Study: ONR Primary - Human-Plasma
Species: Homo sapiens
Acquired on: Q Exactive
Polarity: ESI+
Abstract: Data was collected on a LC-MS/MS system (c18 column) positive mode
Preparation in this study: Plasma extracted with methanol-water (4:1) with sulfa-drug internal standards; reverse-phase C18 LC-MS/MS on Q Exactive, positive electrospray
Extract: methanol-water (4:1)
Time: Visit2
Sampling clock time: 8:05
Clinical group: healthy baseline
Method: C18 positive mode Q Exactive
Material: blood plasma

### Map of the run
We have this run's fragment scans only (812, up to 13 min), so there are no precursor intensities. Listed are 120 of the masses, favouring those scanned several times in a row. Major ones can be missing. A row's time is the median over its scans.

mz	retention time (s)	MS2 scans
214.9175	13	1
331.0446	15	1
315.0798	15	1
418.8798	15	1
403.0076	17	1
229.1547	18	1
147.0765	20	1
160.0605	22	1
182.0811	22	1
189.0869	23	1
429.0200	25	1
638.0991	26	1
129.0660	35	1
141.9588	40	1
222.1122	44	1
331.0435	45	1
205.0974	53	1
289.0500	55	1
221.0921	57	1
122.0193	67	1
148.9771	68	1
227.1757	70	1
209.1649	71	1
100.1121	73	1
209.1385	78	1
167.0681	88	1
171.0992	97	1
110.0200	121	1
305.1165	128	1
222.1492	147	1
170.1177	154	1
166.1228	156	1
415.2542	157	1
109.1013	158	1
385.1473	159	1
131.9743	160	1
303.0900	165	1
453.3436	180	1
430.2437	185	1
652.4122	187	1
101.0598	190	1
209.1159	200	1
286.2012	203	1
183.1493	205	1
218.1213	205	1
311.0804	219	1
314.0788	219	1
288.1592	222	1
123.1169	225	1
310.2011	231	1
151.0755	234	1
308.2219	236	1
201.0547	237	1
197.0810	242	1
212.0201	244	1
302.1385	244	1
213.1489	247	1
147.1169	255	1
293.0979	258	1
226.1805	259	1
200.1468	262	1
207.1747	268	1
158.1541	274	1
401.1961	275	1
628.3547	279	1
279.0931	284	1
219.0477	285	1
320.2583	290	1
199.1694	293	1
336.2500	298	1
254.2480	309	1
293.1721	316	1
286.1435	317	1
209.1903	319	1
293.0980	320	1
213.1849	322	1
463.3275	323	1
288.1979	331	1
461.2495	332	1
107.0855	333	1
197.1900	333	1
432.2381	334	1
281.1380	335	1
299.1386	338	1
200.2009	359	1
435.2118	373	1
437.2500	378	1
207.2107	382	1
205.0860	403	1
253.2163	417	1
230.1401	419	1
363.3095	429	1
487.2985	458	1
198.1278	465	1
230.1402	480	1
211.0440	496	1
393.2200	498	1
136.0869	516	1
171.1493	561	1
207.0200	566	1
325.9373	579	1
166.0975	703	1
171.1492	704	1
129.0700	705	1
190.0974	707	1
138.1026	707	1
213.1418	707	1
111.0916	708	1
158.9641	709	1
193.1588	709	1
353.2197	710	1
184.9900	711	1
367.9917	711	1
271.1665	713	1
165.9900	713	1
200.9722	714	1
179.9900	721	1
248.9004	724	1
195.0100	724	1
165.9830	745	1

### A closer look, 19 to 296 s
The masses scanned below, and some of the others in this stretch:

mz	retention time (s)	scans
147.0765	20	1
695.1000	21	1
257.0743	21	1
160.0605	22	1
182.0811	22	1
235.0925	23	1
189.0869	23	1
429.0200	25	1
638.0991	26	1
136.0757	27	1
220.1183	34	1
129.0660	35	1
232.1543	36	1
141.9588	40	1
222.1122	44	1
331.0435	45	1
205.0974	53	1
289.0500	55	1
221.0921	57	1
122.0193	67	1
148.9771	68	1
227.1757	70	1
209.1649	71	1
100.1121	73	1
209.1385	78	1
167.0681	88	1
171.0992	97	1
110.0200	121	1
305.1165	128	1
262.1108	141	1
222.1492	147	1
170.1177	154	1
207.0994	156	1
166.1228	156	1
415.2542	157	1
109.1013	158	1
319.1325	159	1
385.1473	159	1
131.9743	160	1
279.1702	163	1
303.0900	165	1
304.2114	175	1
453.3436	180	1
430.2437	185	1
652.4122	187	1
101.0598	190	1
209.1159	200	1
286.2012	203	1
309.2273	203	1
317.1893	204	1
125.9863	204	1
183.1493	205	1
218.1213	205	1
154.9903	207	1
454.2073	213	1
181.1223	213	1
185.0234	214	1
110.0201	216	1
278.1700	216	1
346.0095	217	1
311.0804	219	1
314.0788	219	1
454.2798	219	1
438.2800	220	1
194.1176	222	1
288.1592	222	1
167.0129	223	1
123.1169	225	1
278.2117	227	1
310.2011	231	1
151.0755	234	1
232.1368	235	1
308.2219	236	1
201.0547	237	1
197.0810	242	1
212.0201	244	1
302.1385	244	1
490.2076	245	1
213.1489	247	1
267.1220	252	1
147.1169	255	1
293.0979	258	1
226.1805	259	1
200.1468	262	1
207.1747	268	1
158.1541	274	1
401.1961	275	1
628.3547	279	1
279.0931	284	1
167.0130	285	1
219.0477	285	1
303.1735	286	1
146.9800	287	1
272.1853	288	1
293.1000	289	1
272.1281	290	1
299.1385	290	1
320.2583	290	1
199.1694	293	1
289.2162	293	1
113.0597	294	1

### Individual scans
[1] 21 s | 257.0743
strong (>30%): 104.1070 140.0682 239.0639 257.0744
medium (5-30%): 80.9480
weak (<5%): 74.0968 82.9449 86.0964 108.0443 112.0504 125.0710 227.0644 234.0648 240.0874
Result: Ion formula probably C8H14N2NaO6+.
Chance of each structure for C8H14N2O6 [M+Na]+:
Ethylenediaminetriacetic acid, O=C(O)CNCCN(CC(=O)O)CC(=O)O (0.43)
none of these (0.57)
Assigned peaks:
257.0744 C8H14N2NaO6+ precursor
239.0639 C8H12N2NaO5+ (loss of H2O)
140.0682 C5H11NNaO2+
125.0710 C6H9N2O+
108.0443 C6H6NO+
104.1070 C5H14NO+
74.0968 C4H12N+

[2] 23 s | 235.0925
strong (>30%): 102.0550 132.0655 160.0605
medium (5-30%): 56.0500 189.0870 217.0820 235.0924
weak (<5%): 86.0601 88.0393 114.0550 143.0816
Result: Likely Ethylenediaminetriacetic acid, O=C(O)CNCCN(CC(=O)O)CC(=O)O (C8H14N2O6, [M+H]+).
Chance of each structure for C8H14N2O6 [M+H]+:
Ethylenediaminetriacetic acid, O=C(O)CNCCN(CC(=O)O)CC(=O)O (0.71)
none of these (0.29)
Assigned peaks:
235.0924 C8H15N2O6+ precursor
217.0820 C8H13N2O5+ (loss of H2O)
189.0870 C7H13N2O4+ (loss of CH2O2)
160.0605 C6H10NO4+ from *CCN(CC(=O)O)CC(=O)O
132.0655 C5H10NO3+
102.0550 C4H8NO2+ from *CCNCC(=O)O
56.0500 C3H6N+

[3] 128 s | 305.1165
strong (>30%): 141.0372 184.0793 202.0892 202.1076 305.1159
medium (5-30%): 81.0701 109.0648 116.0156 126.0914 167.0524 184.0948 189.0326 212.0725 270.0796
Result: Formula candidates: C12H21N2O5S+, score 0.77. If right, neutral C12H20N2O5S, [M+H]+. Under C12H21N2O5S+: peaks explained: 270.0796 C12H16NO4S+, 202.1076 C9H16NO4+, 202.0892 C9H16NO2S+, 189.0326 C6H9N2O3S+, 184.0793 C9H14NOS+, 167.0524 C9H11OS+, 141.0372 C7H9OS+, 126.0914 C7H12NO+, 116.0156 C4H6NOS+, 109.0648 C7H9O+, 81.0701 C6H9+. Mass differences fit H2O + NH3 to 270.0796.

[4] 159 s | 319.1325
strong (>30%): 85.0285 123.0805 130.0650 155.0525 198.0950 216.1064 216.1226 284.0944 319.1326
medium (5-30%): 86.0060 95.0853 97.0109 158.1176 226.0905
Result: Ion formula probably C13H23N2O5S+.
Chance of each structure for C13H22N2O5S [M+H]+:
O=C(O)CCCCCCC1NC(C(=O)NCC(=O)O)CS1 (in silico) (0.17)
none of these (0.83)
Assigned peaks:
319.1326 C13H23N2O5S+ precursor
284.0944 C13H18NO4S+ (loss of H2O + NH3)
226.0905 C11H16NO2S+ (loss of C2H7NO3)
216.1226 C10H18NO4+
198.0950 C10H16NOS+
158.1176 C8H16NO2+
155.0525 C8H11OS+
130.0650 C9H8N+
123.0805 C8H11O+
97.0109 C5H5S+
95.0853 C7H11+
86.0060 C3H4NS+
85.0285 C4H5O2+

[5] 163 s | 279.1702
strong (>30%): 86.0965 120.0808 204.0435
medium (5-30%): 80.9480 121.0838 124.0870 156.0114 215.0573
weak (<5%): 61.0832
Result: Likely formula C15H22N2O3 ([M+H]+, ion C15H23N2O3+).
Chance of each structure for C15H22N2O3 [M+H]+:
H-Phe-Leu-OH, CC(C)CC(NC(=O)C(N)Cc1ccccc1)C(=O)O (0.06)
Phenylalanylisoleucine, CCC(C)C(NC(=O)C(N)Cc1ccccc1)C(=O)O (0.04)
none of these (0.90)
Assigned peaks:
120.0808 C8H10N+
86.0965 C5H12N+

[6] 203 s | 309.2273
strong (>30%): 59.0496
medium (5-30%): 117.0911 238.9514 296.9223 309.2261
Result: Likely PPG (5), CC(O)COC(C)COC(C)COC(C)COC(C)CO (C15H32O6, [M+H]+). Class: Organooxygen compounds.
Chance of each structure for C15H32O6 [M+H]+:
PPG (5), CC(O)COC(C)COC(C)COC(C)COC(C)CO (0.77)
CC(O)COC(C)COCC(C)OCC(C)OCC(C)O (0.09)
CC(O)COCC(C)OC(C)COCC(C)OC(C)CO (0.03)
none of these (0.11)
Assigned peaks:
309.2261 C15H33O6+ precursor
117.0911 C6H13O2+
59.0496 C3H7O+

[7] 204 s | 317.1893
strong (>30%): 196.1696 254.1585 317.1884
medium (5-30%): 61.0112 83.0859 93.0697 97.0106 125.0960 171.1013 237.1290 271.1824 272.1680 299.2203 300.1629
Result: Likely formula C15H28N2O3S ([M+H]+, ion C15H29N2O3S+).
Assigned peaks:
317.1884 C15H29N2O3S+ precursor
300.1629 C15H26NO3S+ (loss of NH3)
272.1680 C14H26NO2S+ (loss of CH3NO)
196.1696 C12H22NO+
171.1013 C9H15O3+
125.0960 C8H13O+
97.0106 C5H5S+
93.0697 C7H9+
83.0859 C6H11+
61.0112 C2H5S+

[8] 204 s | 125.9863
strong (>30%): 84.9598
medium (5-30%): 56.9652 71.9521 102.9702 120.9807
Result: Probably not a sample metabolite as such: calcium adduct ion, CaC3H4NO2+.

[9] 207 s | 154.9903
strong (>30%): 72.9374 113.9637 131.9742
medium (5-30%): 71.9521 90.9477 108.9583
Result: Reads as inorganic or metal-containing ion.

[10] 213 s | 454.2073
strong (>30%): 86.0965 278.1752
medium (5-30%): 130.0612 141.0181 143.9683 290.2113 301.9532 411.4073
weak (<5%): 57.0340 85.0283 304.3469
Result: Likely formula C22H31NO9 ([M+H]+, ion C22H32NO9+). Class: Organooxygen compounds.
Chance of each structure for C22H31NO9 [M+H]+:
O=C(O)C1OC(Oc2cc(CCCCC(=O)N3CCCCC3)ccc2O)C(O)C(O)C1O (in silico) (0.12)
O=C(O)C1OC(Oc2ccc(CCCCC(=O)N3CCCCC3)cc2O)C(O)C(O)C1O (in silico) (0.10)
none of these (0.78)
Assigned peaks:
290.2113 C18H28NO2+
278.1752 C16H24NO3+
141.0181 C6H5O4+
86.0965 C5H12N+
85.0283 C4H5O2+
57.0340 C3H5O+

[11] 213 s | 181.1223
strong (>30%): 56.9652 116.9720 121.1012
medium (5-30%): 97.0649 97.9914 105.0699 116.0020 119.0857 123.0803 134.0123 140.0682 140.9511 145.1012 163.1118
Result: Ion formula C11H17O2+; adduct and structure open. This ion alone may not settle the call. Some main peaks are unassigned, so the spectrum may be mixed.

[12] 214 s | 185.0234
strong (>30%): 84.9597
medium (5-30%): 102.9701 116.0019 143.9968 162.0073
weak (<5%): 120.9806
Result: Probably not a sample metabolite as such: calcium adduct ion, CaC5H9N2O3+.

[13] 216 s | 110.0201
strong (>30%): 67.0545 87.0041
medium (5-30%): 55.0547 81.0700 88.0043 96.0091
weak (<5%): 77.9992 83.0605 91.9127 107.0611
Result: Reads as inorganic or metal-containing ion. A better scan would help confirm this.

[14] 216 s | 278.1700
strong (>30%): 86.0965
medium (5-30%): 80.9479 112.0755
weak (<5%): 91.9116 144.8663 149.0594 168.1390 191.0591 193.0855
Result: Small ions: 112.0755 C6H10NO+, 86.0965 C5H12N+.

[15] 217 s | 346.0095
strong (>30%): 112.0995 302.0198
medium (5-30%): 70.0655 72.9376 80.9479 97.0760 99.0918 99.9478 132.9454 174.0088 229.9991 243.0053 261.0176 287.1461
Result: Mass differences fit CO2 to 302.0198. Small ions: 99.0918 C5H11N2+, 97.0760 C5H9N2+, 70.0655 C4H8N+.

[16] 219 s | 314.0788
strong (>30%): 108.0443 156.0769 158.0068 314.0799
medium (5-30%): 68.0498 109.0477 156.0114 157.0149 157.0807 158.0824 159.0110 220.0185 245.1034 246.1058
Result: Small ions: 156.0769 C6H10N3O2+, 108.0443 C6H6NO+, 68.0498 C4H6N+.

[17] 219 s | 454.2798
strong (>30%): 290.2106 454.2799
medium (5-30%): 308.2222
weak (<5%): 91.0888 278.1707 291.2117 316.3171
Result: Likely formula C24H39NO7 ([M+H]+, ion C24H40NO7+).
Assigned peaks:
454.2799 C24H40NO7+ precursor
308.2222 C18H30NO3+
290.2106 C18H28NO2+

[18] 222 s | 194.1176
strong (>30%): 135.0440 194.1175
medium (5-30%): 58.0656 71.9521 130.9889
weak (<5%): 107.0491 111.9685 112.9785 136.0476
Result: Likely formula C11H16NO2 ([M]+, ion C11H16NO2+).
Chance of each structure for C11H16NO2 [M]+:
(4-carboxyphenyl)methyl-trimethylazanium, C[N+](C)(C)Cc1ccc(C(=O)O)cc1 (0.48)
(3-carboxyphenyl)methyl-trimethylazanium, C[N+](C)(C)Cc1cccc(C(=O)O)c1 (0.03)
none of these (0.49)
Assigned peaks:
194.1175 C11H16NO2+ precursor
135.0440 C8H7O2+ (loss of C3H9N)
107.0491 C7H7O+ (loss of C4H9NO)
58.0656 C3H8N+

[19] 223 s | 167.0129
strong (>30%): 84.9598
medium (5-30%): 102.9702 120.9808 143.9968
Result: Reads as inorganic or metal-containing ion.

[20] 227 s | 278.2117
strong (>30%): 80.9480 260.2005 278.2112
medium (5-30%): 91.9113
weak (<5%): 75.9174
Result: Ion formula C17H28NO2+; adduct and structure open. A better scan would help confirm this.

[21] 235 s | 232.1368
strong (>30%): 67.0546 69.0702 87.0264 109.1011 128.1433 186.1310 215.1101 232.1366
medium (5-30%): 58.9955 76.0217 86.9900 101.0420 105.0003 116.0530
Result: Likely 2-heptyl-1,3-thiazolidine-4-carboxylic acid, CCCCCCCC1NC(C(=O)O)CS1 (C11H21NO2S, [M+H]+). Class: Carboxylic acids and derivatives.
Chance of each structure for C11H21NO2S [M+H]+:
2-heptyl-1,3-thiazolidine-4-carboxylic acid, CCCCCCCC1NC(C(=O)O)CS1 (0.71)
2-heptan-3-yl-1,3-thiazolidine-4-carboxylic acid, CCCCC(CC)C1NC(C(=O)O)CS1 (0.03)
none of these (0.26)
Assigned peaks:
232.1366 C11H22NO2S+ precursor
215.1101 C11H19O2S+ (loss of NH3)
186.1310 C10H20NS+ (loss of CH2O2)
128.1433 C8H18N+
116.0530 C5H10NS+
109.1011 C8H13+
105.0003 C3H5O2S+
101.0420 C5H9S+
87.0264 C4H7S+
86.9900 C3H3OS+
76.0217 C2H6NS+
69.0702 C5H9+
67.0546 C5H7+
58.9955 C2H3S+

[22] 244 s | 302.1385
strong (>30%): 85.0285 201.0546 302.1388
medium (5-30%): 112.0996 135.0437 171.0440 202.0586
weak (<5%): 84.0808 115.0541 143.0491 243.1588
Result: Ion formula C17H20NO4+; adduct and structure open.
Assigned peaks:
302.1388 C17H20NO4+ precursor
201.0546 C12H9O3+
171.0440 C11H7O2+
143.0491 C10H7O+
135.0437 C8H7O2+
115.0541 C9H7+
85.0285 C4H5O2+

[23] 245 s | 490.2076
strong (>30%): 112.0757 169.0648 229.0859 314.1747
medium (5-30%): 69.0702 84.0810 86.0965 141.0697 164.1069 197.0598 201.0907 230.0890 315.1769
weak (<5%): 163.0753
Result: Ion formula probably C25H32NO9+.
Assigned peaks:
314.1747 C19H24NO3+
229.0859 C14H13O3+
201.0907 C13H13O2+
197.0598 C13H9O2+
169.0648 C12H9O+
164.1069 C10H14NO+
163.0753 C10H11O2+
141.0697 C11H9+
112.0757 C6H10NO+
86.0965 C5H12N+
84.0810 C5H10N+
69.0702 C5H9+

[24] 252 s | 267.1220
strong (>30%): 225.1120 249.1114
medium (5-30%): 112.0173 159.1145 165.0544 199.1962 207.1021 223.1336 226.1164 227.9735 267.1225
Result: Ion formula C14H19O5+; adduct and structure open.
Assigned peaks:
267.1225 C14H19O5+ precursor
249.1114 C14H17O4+ (loss of H2O)
225.1120 C12H17O4+ (loss of C2H2O)
223.1336 C13H19O3+ (loss of CO2)
207.1021 C12H15O3+ (loss of C2H4O2)
165.0544 C9H9O3+

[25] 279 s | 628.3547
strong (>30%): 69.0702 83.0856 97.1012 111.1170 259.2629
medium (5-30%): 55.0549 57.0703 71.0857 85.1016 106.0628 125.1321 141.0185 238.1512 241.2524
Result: Likely formula C28H50O14 ([M+NH4]+, ion C28H54NO14+). Class: Fatty Acyls.
Assigned peaks:
259.2629 C16H35O2+
241.2524 C16H33O+
141.0185 C6H5O4+
125.1321 C9H17+
111.1170 C8H15+
97.1012 C7H13+
85.1016 C6H13+
83.0856 C6H11+
71.0857 C5H11+
69.0702 C5H9+
57.0703 C4H9+
55.0549 C4H7+

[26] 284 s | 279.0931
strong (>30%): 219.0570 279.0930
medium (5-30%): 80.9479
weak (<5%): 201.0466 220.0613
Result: Ion formula probably C18H16OP+.

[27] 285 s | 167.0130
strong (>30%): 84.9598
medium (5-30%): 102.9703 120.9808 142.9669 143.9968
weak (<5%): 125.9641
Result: Reads as inorganic or metal-containing ion.

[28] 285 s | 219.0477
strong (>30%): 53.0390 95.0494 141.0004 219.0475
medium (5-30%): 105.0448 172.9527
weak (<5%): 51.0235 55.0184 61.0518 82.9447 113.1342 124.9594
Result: Likely Diphenylsulfone, O=S(=O)(c1ccccc1)c1ccccc1 (C12H10O2S, [M+H]+).
Chance of each structure for C12H10O2S [M+H]+:
Diphenylsulfone, O=S(=O)(c1ccccc1)c1ccccc1 (0.87)
none of these (0.13)
Assigned peaks:
219.0475 C12H11O2S+ precursor
141.0004 C6H5O2S+ from *S(=O)(=O)c1ccccc1
95.0494 C6H7O+
53.0390 C4H5+
51.0235 C4H3+

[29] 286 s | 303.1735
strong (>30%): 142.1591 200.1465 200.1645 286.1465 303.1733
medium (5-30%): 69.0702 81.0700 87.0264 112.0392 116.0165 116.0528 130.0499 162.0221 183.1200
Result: Likely 2-[(2-octyl-1,3-thiazolidine-4-carbonyl)amino]acetic acid, CCCCCCCCC1NC(C(=O)NCC(=O)O)CS1 or a close isomer (C14H26N2O3S, [M+H]+).
Assigned peaks:
303.1733 C14H27N2O3S+ precursor
286.1465 C14H24NO3S+ (loss of NH3)
200.1645 C11H22NO2+
200.1465 C11H22NS+
183.1200 C11H19S+
162.0221 C5H8NO3S+
142.1591 C9H20N+
130.0499 C5H8NO3+
116.0528 C5H10NS+
116.0165 C4H6NOS+
112.0392 C5H6NO2+
87.0264 C4H7S+
81.0700 C6H9+
69.0702 C5H9+

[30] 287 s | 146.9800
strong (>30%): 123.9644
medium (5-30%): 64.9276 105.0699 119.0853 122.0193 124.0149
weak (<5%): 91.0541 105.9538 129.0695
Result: Reads as inorganic or metal-containing ion. A better scan would help confirm this.

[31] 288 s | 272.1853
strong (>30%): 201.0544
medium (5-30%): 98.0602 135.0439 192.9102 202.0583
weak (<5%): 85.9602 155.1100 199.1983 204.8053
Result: Ion formula probably C14H26NO4+. This ion alone may not settle the call. Some main peaks are unassigned, so the spectrum may be mixed.

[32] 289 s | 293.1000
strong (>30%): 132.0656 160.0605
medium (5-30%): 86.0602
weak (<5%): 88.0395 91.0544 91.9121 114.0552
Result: Small ions: 160.0605 C6H10NO4+, 132.0656 C5H10NO3+, 86.0602 C4H8NO+.

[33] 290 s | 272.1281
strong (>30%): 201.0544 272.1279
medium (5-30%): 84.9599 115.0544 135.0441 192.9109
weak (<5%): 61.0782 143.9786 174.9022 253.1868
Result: Ion formula C16H18NO3+; adduct and structure open. Class: Benzodioxoles.
Assigned peaks:
272.1279 C16H18NO3+ precursor
201.0544 C12H9O3+ (loss of C4H9N)
135.0441 C8H7O2+
115.0544 C9H7+

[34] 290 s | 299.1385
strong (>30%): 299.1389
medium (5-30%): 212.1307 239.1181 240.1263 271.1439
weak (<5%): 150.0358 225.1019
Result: Likely formula C17H18N2O3 ([M+H]+, ion C17H19N2O3+). A better scan would help confirm this.
Assigned peaks:
299.1389 C17H19N2O3+ precursor
271.1439 C16H19N2O2+ (loss of CO)
240.1263 C15H16N2O+•
239.1181 C15H15N2O+ (loss of C2H4O2)
225.1019 C14H13N2O+ (loss of C3H6O2)
212.1307 C14H16N2+•

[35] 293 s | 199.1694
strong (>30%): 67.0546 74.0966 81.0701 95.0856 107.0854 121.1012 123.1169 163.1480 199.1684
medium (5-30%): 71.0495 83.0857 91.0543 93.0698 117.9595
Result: Likely formula C12H22O2 ([M+H]+, ion C12H23O2+).
Assigned peaks:
199.1684 C12H23O2+ precursor
163.1480 C12H19+ (loss of 2 H2O)
123.1169 C9H15+ (loss of C3H8O2)
121.1012 C9H13+
107.0854 C8H11+
95.0856 C7H11+
93.0698 C7H9+
91.0543 C7H7+
83.0857 C6H11+
81.0701 C6H9+
71.0495 C4H7O+
67.0546 C5H7+

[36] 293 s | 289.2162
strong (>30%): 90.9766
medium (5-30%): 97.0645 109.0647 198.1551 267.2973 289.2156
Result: Ion formula C19H29O2+; adduct and structure open. A better scan would help confirm this. Some main peaks are unassigned, so the spectrum may be mixed.

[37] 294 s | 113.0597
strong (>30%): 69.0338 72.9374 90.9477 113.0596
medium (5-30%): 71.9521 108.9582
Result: Ion formula C6H9O2+; adduct and structure open.

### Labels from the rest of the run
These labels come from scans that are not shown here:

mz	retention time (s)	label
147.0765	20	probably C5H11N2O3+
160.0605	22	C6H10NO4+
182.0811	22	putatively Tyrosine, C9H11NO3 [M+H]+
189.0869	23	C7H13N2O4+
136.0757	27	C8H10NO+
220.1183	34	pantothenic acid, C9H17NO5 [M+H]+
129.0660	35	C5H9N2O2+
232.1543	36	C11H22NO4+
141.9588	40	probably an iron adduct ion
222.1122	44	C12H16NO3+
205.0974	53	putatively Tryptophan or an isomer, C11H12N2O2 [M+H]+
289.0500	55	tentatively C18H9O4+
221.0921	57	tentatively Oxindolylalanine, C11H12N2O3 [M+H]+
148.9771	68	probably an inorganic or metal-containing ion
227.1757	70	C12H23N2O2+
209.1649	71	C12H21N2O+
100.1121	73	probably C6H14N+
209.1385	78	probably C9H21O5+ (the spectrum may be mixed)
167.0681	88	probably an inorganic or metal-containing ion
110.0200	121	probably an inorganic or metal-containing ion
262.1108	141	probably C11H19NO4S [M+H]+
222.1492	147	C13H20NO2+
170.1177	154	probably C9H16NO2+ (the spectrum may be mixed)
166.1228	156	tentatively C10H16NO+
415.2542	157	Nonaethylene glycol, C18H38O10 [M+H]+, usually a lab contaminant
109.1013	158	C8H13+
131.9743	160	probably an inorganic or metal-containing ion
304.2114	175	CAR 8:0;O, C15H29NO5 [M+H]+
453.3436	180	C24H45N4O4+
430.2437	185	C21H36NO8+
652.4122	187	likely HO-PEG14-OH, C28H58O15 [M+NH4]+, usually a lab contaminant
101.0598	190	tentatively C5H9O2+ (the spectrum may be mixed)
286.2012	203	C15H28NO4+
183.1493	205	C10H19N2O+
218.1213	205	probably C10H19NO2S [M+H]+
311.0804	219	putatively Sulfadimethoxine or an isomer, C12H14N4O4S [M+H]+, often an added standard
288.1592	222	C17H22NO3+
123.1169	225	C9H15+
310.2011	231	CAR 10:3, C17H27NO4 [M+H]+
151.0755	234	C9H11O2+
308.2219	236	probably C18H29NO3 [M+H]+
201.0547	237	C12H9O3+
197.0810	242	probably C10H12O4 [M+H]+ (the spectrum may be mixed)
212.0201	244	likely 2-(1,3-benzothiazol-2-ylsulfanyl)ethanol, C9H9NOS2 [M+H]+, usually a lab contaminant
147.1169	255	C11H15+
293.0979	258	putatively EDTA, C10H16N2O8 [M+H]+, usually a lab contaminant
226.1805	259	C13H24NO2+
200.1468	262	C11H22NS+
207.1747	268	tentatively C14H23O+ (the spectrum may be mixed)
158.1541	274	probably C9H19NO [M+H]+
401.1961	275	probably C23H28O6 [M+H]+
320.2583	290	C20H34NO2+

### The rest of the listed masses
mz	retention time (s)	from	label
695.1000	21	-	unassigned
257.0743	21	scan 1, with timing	probably [M+Na]+ of the molecule that gives 235.0925 (likely Ethylenediaminetriacetic acid)
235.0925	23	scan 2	likely Ethylenediaminetriacetic acid, C8H14N2O6 [M+H]+
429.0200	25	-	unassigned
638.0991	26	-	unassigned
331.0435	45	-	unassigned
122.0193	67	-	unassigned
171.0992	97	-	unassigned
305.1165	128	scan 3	unassigned
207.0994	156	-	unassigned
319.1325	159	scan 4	tentatively C13H23N2O5S+
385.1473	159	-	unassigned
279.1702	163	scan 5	probably C15H22N2O3 [M+H]+
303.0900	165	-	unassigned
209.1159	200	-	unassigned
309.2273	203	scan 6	likely PPG (5), C15H32O6 [M+H]+, usually a lab contaminant
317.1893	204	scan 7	probably C15H28N2O3S [M+H]+
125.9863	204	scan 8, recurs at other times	probably a calcium adduct ion (perhaps background, or a peak's tail)
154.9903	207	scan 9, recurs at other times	probably an inorganic or metal-containing ion (perhaps background, or a peak's tail)
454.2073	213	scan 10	probably C22H31NO9 [M+H]+
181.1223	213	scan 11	probably C11H17O2+ (the spectrum may be mixed)
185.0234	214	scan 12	probably a calcium adduct ion
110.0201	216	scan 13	probably an inorganic or metal-containing ion
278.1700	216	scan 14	unassigned
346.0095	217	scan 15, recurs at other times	unassigned (perhaps background, or a peak's tail)
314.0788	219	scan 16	unassigned
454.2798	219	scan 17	probably C24H39NO7 [M+H]+
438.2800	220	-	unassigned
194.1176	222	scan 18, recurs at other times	probably C11H16NO2 [M]+ (perhaps background, or a peak's tail)
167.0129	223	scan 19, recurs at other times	probably an inorganic or metal-containing ion (perhaps background, or a peak's tail)
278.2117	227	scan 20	probably C17H28NO2+
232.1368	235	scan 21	likely 2-heptyl-1,3-thiazolidine-4-carboxylic acid, C11H21NO2S [M+H]+
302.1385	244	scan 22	C17H20NO4+
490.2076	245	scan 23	tentatively C25H32NO9+
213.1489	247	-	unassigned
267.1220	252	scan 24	C14H19O5+
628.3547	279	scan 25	probably C28H50O14 [M+NH4]+
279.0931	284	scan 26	tentatively C18H16OP+
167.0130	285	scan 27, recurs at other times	probably an inorganic or metal-containing ion (perhaps background, or a peak's tail)
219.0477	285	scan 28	likely Diphenylsulfone, C12H10O2S [M+H]+, usually a lab contaminant
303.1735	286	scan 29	likely 2-[(2-octyl-1,3-thiazolidine-4-carbonyl)amino]acetic acid or an isomer, C14H26N2O3S [M+H]+
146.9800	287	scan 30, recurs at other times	probably an inorganic or metal-containing ion (perhaps background, or a peak's tail)
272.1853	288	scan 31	tentatively C14H26NO4+ (the spectrum may be mixed)
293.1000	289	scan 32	unassigned
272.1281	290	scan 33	C16H18NO3+
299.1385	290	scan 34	probably C17H18N2O3 [M+H]+
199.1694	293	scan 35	probably C12H22O2 [M+H]+
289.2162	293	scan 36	probably C19H29O2+ (the spectrum may be mixed)
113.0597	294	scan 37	probably C6H9O2+

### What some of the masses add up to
- At 23 s, 2 masses probably come from one molecule, likely Ethylenediaminetriacetic acid (C8H14N2O6): 235.0925 [M+H]+ and 257.0743 [M+Na]+.